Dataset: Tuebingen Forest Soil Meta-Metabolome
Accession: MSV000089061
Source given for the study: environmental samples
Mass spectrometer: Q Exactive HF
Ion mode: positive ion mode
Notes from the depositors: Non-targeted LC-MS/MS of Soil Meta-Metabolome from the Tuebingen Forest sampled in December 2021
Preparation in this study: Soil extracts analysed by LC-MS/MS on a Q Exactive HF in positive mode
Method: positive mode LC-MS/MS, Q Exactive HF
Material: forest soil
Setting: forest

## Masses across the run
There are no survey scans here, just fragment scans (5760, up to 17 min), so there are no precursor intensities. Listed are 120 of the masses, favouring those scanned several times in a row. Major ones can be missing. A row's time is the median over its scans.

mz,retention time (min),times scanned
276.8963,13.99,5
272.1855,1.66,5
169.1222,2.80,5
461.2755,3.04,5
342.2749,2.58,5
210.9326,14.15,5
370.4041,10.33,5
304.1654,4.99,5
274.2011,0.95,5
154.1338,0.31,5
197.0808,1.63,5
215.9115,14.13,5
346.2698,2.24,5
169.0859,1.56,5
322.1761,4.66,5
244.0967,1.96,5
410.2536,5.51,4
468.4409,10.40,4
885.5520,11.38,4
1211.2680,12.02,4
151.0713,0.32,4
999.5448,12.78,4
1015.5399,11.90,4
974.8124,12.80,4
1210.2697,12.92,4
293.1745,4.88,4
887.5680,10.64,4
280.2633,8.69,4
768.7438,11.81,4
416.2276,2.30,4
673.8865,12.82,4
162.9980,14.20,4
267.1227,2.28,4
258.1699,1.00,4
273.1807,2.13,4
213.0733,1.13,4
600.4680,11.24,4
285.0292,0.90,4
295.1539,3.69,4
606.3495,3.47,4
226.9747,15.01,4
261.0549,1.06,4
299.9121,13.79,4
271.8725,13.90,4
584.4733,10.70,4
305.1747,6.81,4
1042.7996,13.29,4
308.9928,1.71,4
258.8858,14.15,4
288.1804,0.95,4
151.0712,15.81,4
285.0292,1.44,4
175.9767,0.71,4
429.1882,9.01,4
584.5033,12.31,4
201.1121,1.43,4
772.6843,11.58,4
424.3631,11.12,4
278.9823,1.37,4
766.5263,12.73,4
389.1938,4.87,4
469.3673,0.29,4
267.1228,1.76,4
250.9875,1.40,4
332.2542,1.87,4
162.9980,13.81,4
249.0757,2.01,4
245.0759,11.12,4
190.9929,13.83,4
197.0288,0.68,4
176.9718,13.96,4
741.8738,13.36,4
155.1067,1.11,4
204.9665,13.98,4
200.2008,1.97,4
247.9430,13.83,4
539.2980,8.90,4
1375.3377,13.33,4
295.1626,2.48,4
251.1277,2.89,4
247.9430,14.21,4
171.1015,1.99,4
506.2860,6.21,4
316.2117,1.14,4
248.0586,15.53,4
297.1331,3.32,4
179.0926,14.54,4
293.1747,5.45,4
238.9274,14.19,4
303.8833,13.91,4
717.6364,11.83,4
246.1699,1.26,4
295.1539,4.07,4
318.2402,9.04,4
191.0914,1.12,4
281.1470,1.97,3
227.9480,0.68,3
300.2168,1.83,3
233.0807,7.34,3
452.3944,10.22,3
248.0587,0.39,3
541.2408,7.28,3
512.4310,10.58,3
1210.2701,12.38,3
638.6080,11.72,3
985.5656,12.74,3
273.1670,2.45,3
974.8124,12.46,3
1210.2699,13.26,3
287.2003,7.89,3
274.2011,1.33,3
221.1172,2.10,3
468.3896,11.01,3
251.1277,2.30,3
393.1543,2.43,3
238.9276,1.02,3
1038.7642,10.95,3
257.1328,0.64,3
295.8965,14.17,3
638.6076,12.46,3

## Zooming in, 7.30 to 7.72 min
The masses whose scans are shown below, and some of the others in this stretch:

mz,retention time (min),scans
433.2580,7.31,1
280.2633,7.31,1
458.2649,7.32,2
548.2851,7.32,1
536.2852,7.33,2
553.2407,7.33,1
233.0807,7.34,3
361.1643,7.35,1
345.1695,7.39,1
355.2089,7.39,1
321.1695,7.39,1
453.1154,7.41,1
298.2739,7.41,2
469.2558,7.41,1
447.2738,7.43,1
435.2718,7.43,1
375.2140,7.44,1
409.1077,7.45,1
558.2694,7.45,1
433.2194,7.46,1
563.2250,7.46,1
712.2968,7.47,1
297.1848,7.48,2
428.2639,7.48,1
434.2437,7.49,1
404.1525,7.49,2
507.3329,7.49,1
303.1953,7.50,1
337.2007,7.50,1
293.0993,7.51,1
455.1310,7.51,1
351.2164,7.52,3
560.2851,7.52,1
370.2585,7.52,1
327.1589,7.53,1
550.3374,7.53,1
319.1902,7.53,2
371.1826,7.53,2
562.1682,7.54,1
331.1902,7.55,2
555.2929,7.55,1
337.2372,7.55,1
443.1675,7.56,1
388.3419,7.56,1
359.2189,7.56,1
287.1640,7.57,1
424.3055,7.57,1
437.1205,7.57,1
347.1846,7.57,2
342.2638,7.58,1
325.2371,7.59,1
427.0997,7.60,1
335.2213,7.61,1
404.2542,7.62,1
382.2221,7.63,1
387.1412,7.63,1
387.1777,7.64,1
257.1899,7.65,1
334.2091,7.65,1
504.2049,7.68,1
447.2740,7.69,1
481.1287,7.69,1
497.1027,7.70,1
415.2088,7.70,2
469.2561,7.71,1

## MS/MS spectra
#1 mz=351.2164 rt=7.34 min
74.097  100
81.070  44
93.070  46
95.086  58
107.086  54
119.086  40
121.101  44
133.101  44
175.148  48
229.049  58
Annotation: C20H31O5+; most likely C20H30O5 as [M+H]+. No structure assigned.
Fragment ions:
81.070 C6H9+
93.070 C7H9+
95.086 C7H11+
107.086 C8H11+
119.086 C9H11+
175.148 C13H19+

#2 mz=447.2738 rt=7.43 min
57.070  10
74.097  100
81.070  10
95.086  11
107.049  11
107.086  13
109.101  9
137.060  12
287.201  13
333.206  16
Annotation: Best ion formula, uncertain: C26H39O6+.

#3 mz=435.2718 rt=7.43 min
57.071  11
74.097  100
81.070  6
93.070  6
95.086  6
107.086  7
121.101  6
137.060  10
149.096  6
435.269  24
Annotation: Fragments with one fitting formula: 107.086 C8H11+, 95.086 C7H11+, 93.070 C7H9+, 81.070 C6H9+, 74.097 C4H12N+.

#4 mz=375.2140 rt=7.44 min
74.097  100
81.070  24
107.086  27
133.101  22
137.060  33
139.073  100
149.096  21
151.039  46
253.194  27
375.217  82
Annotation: C20H32NaO5+; most likely C20H32O5 as [M+Na]+. No structure assigned.
Fragment ions:
81.070 C6H9+
107.086 C8H11+
137.060 C8H9O2+
139.073 C6H12NaO2+
151.039 C8H7O3+
375.217 precursor

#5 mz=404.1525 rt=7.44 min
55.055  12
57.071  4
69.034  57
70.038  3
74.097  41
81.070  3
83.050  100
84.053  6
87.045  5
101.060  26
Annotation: Tentative formulas, best first: C15H27NNaO10+ 0.52; C21H26NO5S+ 0.42. The first would be C15H27NO10 as [M+Na]+. Under C15H27NNaO10+: fragments: 101.060 C5H9O2+, 87.045 C4H7O2+, 83.050 C5H7O+, 74.097 C4H12N+, 69.034 C4H5O+, 57.071 C4H9+, 55.055 C4H7+.

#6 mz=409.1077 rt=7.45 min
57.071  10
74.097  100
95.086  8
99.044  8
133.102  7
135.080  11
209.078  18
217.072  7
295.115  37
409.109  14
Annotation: Fragments with one fitting formula: 99.044 C5H7O2+, 95.086 C7H11+, 74.097 C4H12N+.

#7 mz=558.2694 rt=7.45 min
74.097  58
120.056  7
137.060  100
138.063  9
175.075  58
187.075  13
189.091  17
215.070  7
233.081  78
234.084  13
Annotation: Best ion formula, uncertain: C30H40NO9+.
Fragment ions:
74.097 C4H12N+
137.060 C8H9O2+
175.075 C11H11O2+
187.075 C12H11O2+
189.091 C12H13O2+
215.070 C13H11O3+
233.081 C13H13O4+

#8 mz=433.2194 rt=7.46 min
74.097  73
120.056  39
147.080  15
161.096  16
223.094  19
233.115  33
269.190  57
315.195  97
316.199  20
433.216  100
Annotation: Fragments with one fitting formula: 161.096 C11H13O+, 120.056 C6H6N3+, 74.097 C4H12N+. Tentative formulas, best first: C20H29N6O5+ 0.22.

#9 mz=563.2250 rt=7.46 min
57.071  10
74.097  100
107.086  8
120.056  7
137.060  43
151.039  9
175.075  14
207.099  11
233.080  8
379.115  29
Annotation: Fragments with one fitting formula: 151.039 C8H7O3+, 120.056 C6H6N3+, 107.086 C8H11+, 74.097 C4H12N+, 57.071 C4H9+.

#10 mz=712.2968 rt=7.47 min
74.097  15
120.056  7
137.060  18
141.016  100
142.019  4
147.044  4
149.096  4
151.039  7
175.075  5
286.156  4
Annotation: Fragments with one fitting formula: 120.056 C6H6N3+, 74.097 C4H12N+.

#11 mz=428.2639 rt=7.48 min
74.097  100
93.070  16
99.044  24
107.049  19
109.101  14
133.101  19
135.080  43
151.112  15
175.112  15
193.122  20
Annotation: Best ion formula, uncertain: C22H38NO7+.
Fragment ions:
74.097 C4H12N+
93.070 C7H9+
99.044 C5H7O2+
107.049 C7H7O+
109.101 C8H13+
151.112 C10H15O+
175.112 C12H15O+
193.122 C12H17O2+

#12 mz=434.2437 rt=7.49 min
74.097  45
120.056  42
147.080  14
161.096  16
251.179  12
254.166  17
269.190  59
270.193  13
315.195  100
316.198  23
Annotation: Fragments with one fitting formula: 120.056 C6H6N3+, 74.097 C4H12N+.

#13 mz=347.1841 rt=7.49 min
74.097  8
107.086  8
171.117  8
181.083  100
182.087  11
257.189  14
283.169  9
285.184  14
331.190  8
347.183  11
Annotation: Best ion formula, uncertain: C20H27O5+. Some main peaks are unassigned, so the spectrum may be mixed.

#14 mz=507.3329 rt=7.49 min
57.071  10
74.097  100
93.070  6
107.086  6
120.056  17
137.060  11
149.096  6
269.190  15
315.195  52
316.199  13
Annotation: Fragments with one fitting formula: 120.056 C6H6N3+, 107.086 C8H11+, 93.070 C7H9+, 74.097 C4H12N+. Tentative formulas, best first: C30H43N4O3+ 0.20.

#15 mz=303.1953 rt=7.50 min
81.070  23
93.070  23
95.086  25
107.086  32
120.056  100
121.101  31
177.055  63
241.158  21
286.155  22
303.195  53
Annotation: Ion formula C19H27O3+; adduct and structure open.
Fragment ions:
81.070 C6H9+
93.070 C7H9+
95.086 C7H11+
107.086 C8H11+
177.055 C10H9O3+
303.195 precursor

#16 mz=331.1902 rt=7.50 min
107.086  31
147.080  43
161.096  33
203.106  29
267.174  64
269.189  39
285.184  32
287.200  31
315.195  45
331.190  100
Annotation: Ion formula C20H27O4+; adduct and structure open.
Fragment ions:
107.086 C8H11+
161.096 C11H13O+
203.106 C13H15O2+
331.190 precursor

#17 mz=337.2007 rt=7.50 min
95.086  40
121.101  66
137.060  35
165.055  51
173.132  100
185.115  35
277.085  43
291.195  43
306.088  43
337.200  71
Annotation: C19H29O5+; most likely C19H28O5 as [M+H]+. No structure assigned.
Fragment ions:
95.086 C7H11+
137.060 C8H9O2+
165.055 C9H9O3+
173.132 C13H17+
337.200 precursor

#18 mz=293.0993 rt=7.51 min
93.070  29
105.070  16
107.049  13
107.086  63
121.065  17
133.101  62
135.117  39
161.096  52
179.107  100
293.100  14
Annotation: Fragments with one fitting formula: 161.096 C11H13O+, 135.117 C10H15+, 121.065 C8H9O+, 107.086 C8H11+, 107.049 C7H7O+, 105.070 C8H9+, 93.070 C7H9+. Tentative formulas, best first: C13H18NaO6+ 0.14.

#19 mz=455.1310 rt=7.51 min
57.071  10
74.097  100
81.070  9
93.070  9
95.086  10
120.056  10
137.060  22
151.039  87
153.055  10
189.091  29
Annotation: C22H24NaO9+; most likely C22H24O9 as [M+Na]+. No structure assigned.
Fragment ions:
57.071 C4H9+
81.070 C6H9+
93.070 C7H9+
95.086 C7H11+
137.060 C8H9O2+
151.039 C8H7O3+
153.055 C8H9O3+
189.091 C12H13O2+

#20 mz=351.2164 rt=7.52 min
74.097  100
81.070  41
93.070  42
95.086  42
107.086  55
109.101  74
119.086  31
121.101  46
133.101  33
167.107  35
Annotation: C20H31O5+; most likely C20H30O5 as [M+H]+. No structure assigned.
Fragment ions:
81.070 C6H9+
93.070 C7H9+
95.086 C7H11+
107.086 C8H11+
109.101 C8H13+
119.086 C9H11+
167.107 C10H15O2+

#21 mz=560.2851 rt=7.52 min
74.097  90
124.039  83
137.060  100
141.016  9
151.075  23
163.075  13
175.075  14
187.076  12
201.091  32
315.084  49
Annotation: Fragments with one fitting formula: 124.039 C6H6NO2+, 74.097 C4H12N+.

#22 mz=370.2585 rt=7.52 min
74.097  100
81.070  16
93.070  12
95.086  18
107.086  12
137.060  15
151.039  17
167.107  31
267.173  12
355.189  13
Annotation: Elutes with scan 4, and together they fit one molecule, C20H32O5, as [M+Na]+ there and [M+NH4]+ here. The ion is then C20H36NO5+.
Fragment ions:
81.070 C6H9+
93.070 C7H9+
95.086 C7H11+
107.086 C8H11+
137.060 C8H9O2+
151.039 C8H7O3+
167.107 C10H15O2+

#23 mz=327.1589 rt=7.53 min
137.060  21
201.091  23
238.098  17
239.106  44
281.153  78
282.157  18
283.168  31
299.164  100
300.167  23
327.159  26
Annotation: Ion formula C20H23O4+; adduct and structure open.

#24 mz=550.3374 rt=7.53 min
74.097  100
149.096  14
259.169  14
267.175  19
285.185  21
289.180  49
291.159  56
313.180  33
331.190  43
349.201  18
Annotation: Best ion formula, uncertain: C30H48NO8+. Another ion of the same compound would help confirm this.
Fragment ions:
74.097 C4H12N+
259.169 C17H23O2+
267.175 C19H23O+
285.185 C19H25O2+
289.180 C18H25O3+
291.159 C17H23O4+
313.180 C20H25O3+
331.190 C20H27O4+
349.201 C20H29O5+

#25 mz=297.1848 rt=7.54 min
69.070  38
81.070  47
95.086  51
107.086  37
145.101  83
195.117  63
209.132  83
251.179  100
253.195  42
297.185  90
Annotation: Ion formula C20H25O2+; adduct and structure open.
Fragment ions:
69.070 C5H9+
81.070 C6H9+
95.086 C7H11+
107.086 C8H11+
195.117 C15H15+
209.132 C16H17+ (C4H8O2 lost)
251.179 C19H23+ (CH2O2 lost)
253.195 C19H25+ (CO2 lost)
297.185 precursor

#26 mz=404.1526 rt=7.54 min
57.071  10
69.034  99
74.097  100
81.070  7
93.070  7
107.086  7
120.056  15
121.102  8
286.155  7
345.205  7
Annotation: Fragments with one fitting formula: 120.056 C6H6N3+, 107.086 C8H11+, 93.070 C7H9+, 81.070 C6H9+, 74.097 C4H12N+, 69.034 C4H5O+.

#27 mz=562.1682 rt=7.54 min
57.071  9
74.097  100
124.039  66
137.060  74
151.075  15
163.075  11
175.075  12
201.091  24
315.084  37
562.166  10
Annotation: Fragments with one fitting formula: 124.039 C6H6NO2+, 74.097 C4H12N+.

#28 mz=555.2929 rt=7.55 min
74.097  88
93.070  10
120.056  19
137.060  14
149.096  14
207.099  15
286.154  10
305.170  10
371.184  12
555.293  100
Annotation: Fragments with one fitting formula: 120.056 C6H6N3+, 93.070 C7H9+, 74.097 C4H12N+.

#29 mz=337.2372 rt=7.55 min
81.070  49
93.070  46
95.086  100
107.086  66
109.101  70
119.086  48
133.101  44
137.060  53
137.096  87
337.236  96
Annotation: Fragments with one fitting formula: 137.096 C9H13O+, 119.086 C9H11+, 109.101 C8H13+, 107.086 C8H11+, 95.086 C7H11+, 93.070 C7H9+, 81.070 C6H9+.

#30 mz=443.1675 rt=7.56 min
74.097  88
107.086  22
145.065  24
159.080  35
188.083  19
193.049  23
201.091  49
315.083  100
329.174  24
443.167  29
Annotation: Best ion formula, uncertain: C22H28NaO8+.
Fragment ions:
107.086 C8H11+
145.065 C10H9O+
159.080 C11H11O+
188.083 C12H12O2+•
193.049 C10H9O4+
201.091 C13H13O2+
443.167 precursor

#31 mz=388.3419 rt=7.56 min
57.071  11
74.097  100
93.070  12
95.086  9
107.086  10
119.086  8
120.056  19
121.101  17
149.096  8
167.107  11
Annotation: Best ion formula, uncertain: C22H46NO4+.
Fragment ions:
57.071 C4H9+
74.097 C4H12N+
93.070 C7H9+
95.086 C7H11+
107.086 C8H11+
119.086 C9H11+
167.107 C10H15O2+

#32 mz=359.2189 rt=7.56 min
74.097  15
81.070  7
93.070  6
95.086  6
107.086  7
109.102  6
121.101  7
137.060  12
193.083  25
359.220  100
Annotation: Best ion formula, uncertain: C20H32NaO4+.
Fragment ions:
81.070 C6H9+
93.070 C7H9+
95.086 C7H11+
107.086 C8H11+
109.102 C8H13+
137.060 C8H9O2+
193.083 C9H14NaO3+
359.220 precursor

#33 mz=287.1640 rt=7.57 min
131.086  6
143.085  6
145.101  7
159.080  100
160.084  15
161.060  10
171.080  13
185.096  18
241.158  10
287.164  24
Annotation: Ion formula C18H23O3+; adduct and structure open. Likely class: Prenol lipids.
Fragment ions:
143.085 C11H11+
159.080 C11H11O+
161.060 C10H9O2+
171.080 C12H11O+
185.096 C13H13O+
241.158 C17H21O+ (CH2O2 lost)
287.164 precursor

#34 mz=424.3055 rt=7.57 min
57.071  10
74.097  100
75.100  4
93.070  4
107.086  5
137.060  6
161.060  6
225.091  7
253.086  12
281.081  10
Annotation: Best ion formula, uncertain: C24H42NO5+.
Fragment ions:
57.071 C4H9+
74.097 C4H12N+
93.070 C7H9+
107.086 C8H11+
137.060 C8H9O2+
161.060 C10H9O2+
225.091 C15H13O2+

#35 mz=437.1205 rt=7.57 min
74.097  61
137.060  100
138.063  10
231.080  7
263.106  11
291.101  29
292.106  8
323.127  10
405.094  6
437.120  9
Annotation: Best ion formula, uncertain: C22H22NaO8+. Another ion of the same compound would help confirm this.
Fragment ions:
137.060 C8H9O2+
231.080 C17H11O+
263.106 C18H15O2+
405.094 C21H18NaO7+ (CH4O lost)
437.120 precursor

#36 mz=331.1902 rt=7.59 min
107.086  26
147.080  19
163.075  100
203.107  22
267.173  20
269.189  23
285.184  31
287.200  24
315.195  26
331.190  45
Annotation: Ion formula C20H27O4+; adduct and structure open.
Fragment ions:
107.086 C8H11+
163.075 C10H11O2+
203.107 C13H15O2+
331.190 precursor

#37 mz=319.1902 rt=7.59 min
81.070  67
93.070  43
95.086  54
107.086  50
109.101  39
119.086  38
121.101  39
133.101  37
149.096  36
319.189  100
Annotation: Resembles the [M+H-H2O]+ spectrum of FA 18:4;O (m/z 275.2006); the precursor differs by +CO2. (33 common, 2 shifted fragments) Ion formula C19H27O4+. The scaffold is a hypothesis.
Fragment ions:
81.070 C6H9+
93.070 C7H9+
95.086 C7H11+
107.086 C8H11+
109.101 C8H13+
119.086 C9H11+
319.189 precursor

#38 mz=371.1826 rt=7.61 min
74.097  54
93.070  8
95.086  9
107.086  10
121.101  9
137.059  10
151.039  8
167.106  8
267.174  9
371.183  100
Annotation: C20H28NaO5+; most likely C20H28O5 as [M+Na]+. No structure assigned.
Fragment ions:
93.070 C7H9+
95.086 C7H11+
107.086 C8H11+
137.059 C8H9O2+
151.039 C8H7O3+
167.106 C10H15O2+
371.183 precursor

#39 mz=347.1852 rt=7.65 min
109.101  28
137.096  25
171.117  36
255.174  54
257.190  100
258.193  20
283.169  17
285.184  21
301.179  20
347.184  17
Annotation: Ion formula C20H27O5+; adduct and structure open.
Fragment ions:
109.101 C8H13+
137.096 C9H13O+
171.117 C13H15+
255.174 C18H23O+ (C2H4O4 lost)
257.190 C18H25O+ (C2H2O4 lost)
347.184 precursor

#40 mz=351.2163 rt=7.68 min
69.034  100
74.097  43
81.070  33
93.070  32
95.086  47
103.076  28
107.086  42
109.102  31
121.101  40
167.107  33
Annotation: C20H31O5+; most likely C20H30O5 as [M+H]+. No structure assigned.
Fragment ions:
69.034 C4H5O+
81.070 C6H9+
93.070 C7H9+
95.086 C7H11+
103.076 C5H11O2+
107.086 C8H11+
109.102 C8H13+
167.107 C10H15O2+

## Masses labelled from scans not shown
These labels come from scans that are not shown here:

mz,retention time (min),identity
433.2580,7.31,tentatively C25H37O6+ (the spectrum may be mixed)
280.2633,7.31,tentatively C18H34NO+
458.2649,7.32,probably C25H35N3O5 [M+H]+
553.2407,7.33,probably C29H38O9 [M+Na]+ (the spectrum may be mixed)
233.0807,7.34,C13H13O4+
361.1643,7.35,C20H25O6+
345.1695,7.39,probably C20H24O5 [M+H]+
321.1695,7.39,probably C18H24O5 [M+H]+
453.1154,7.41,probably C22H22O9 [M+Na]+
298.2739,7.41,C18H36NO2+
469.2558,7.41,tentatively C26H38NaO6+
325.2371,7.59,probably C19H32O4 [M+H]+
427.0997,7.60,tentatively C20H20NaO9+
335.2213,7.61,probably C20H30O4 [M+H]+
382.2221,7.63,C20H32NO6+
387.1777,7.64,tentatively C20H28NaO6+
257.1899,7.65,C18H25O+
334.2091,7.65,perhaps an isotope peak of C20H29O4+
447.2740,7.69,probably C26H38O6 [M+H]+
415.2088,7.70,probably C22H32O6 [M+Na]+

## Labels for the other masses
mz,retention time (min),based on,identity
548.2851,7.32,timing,probably [M+NH4]+ of the molecule that gives 553.2407 (C29H38O9)
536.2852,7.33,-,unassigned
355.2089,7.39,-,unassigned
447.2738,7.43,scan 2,tentatively C26H39O6+
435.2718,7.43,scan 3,unassigned
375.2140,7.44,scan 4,probably C20H32O5 [M+Na]+
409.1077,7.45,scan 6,unassigned
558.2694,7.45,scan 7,tentatively C30H40NO9+
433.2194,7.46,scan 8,unassigned
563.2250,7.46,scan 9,unassigned
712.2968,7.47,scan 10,unassigned
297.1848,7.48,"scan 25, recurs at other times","C20H25O2+ (perhaps background, or a peak's tail)"
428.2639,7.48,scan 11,tentatively C22H38NO7+
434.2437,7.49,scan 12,unassigned
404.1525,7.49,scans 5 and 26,unassigned
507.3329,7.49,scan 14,unassigned
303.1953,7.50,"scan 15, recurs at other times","C19H27O3+ (perhaps background, or a peak's tail)"
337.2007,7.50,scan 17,probably C19H28O5 [M+H]+
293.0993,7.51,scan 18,unassigned
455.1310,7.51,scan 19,probably C22H24O9 [M+Na]+
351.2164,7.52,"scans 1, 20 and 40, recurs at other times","probably C20H30O5 [M+H]+ (perhaps background, or a peak's tail)"
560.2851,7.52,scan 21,unassigned
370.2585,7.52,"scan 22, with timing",probably [M+NH4]+ of the molecule that gives 375.2140 (C20H32O5)
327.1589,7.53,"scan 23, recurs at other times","probably C20H23O4+ (perhaps background, or a peak's tail)"
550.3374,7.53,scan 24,tentatively C30H48NO8+
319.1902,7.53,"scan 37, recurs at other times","C19H27O4+ (perhaps background, or a peak's tail)"
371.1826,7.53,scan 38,probably C20H28O5 [M+Na]+
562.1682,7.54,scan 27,unassigned
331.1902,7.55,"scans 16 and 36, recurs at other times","C20H27O4+ (perhaps background, or a peak's tail)"
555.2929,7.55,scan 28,unassigned
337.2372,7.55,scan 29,unassigned
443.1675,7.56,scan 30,tentatively C22H28NaO8+
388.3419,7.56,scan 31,tentatively C22H46NO4+
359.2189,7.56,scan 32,tentatively C20H32NaO4+
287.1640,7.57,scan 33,C18H23O3+
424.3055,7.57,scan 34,tentatively C24H42NO5+
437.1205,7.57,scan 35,tentatively C22H22NaO8+
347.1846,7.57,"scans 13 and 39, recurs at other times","tentatively C20H27O5+ (the spectrum may be mixed) (perhaps background, or a peak's tail)"
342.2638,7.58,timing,probably [M+NH4]+ of the molecule that gives 325.2371 (C19H32O4)
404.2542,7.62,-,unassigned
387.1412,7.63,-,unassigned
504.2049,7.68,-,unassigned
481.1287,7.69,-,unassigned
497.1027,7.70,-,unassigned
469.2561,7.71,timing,probably [M+Na]+ of the molecule that gives 447.2740 (C26H38O6)

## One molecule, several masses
- At 7.33 min, 2 masses probably come from one molecule, C29H38O9: 553.2407 [M+Na]+ and 548.2851 [M+NH4]+.
- At 7.44 min, 2 masses probably come from one molecule, C20H32O5: 375.2140 [M+Na]+ and 370.2585 [M+NH4]+.
- At 7.59 min, 2 masses probably come from one molecule, C19H32O4: 325.2371 [M+H]+ and 342.2638 [M+NH4]+.
- At 7.69 min, 2 masses probably come from one molecule, C26H38O6: 447.2740 [M+H]+ and 469.2561 [M+Na]+.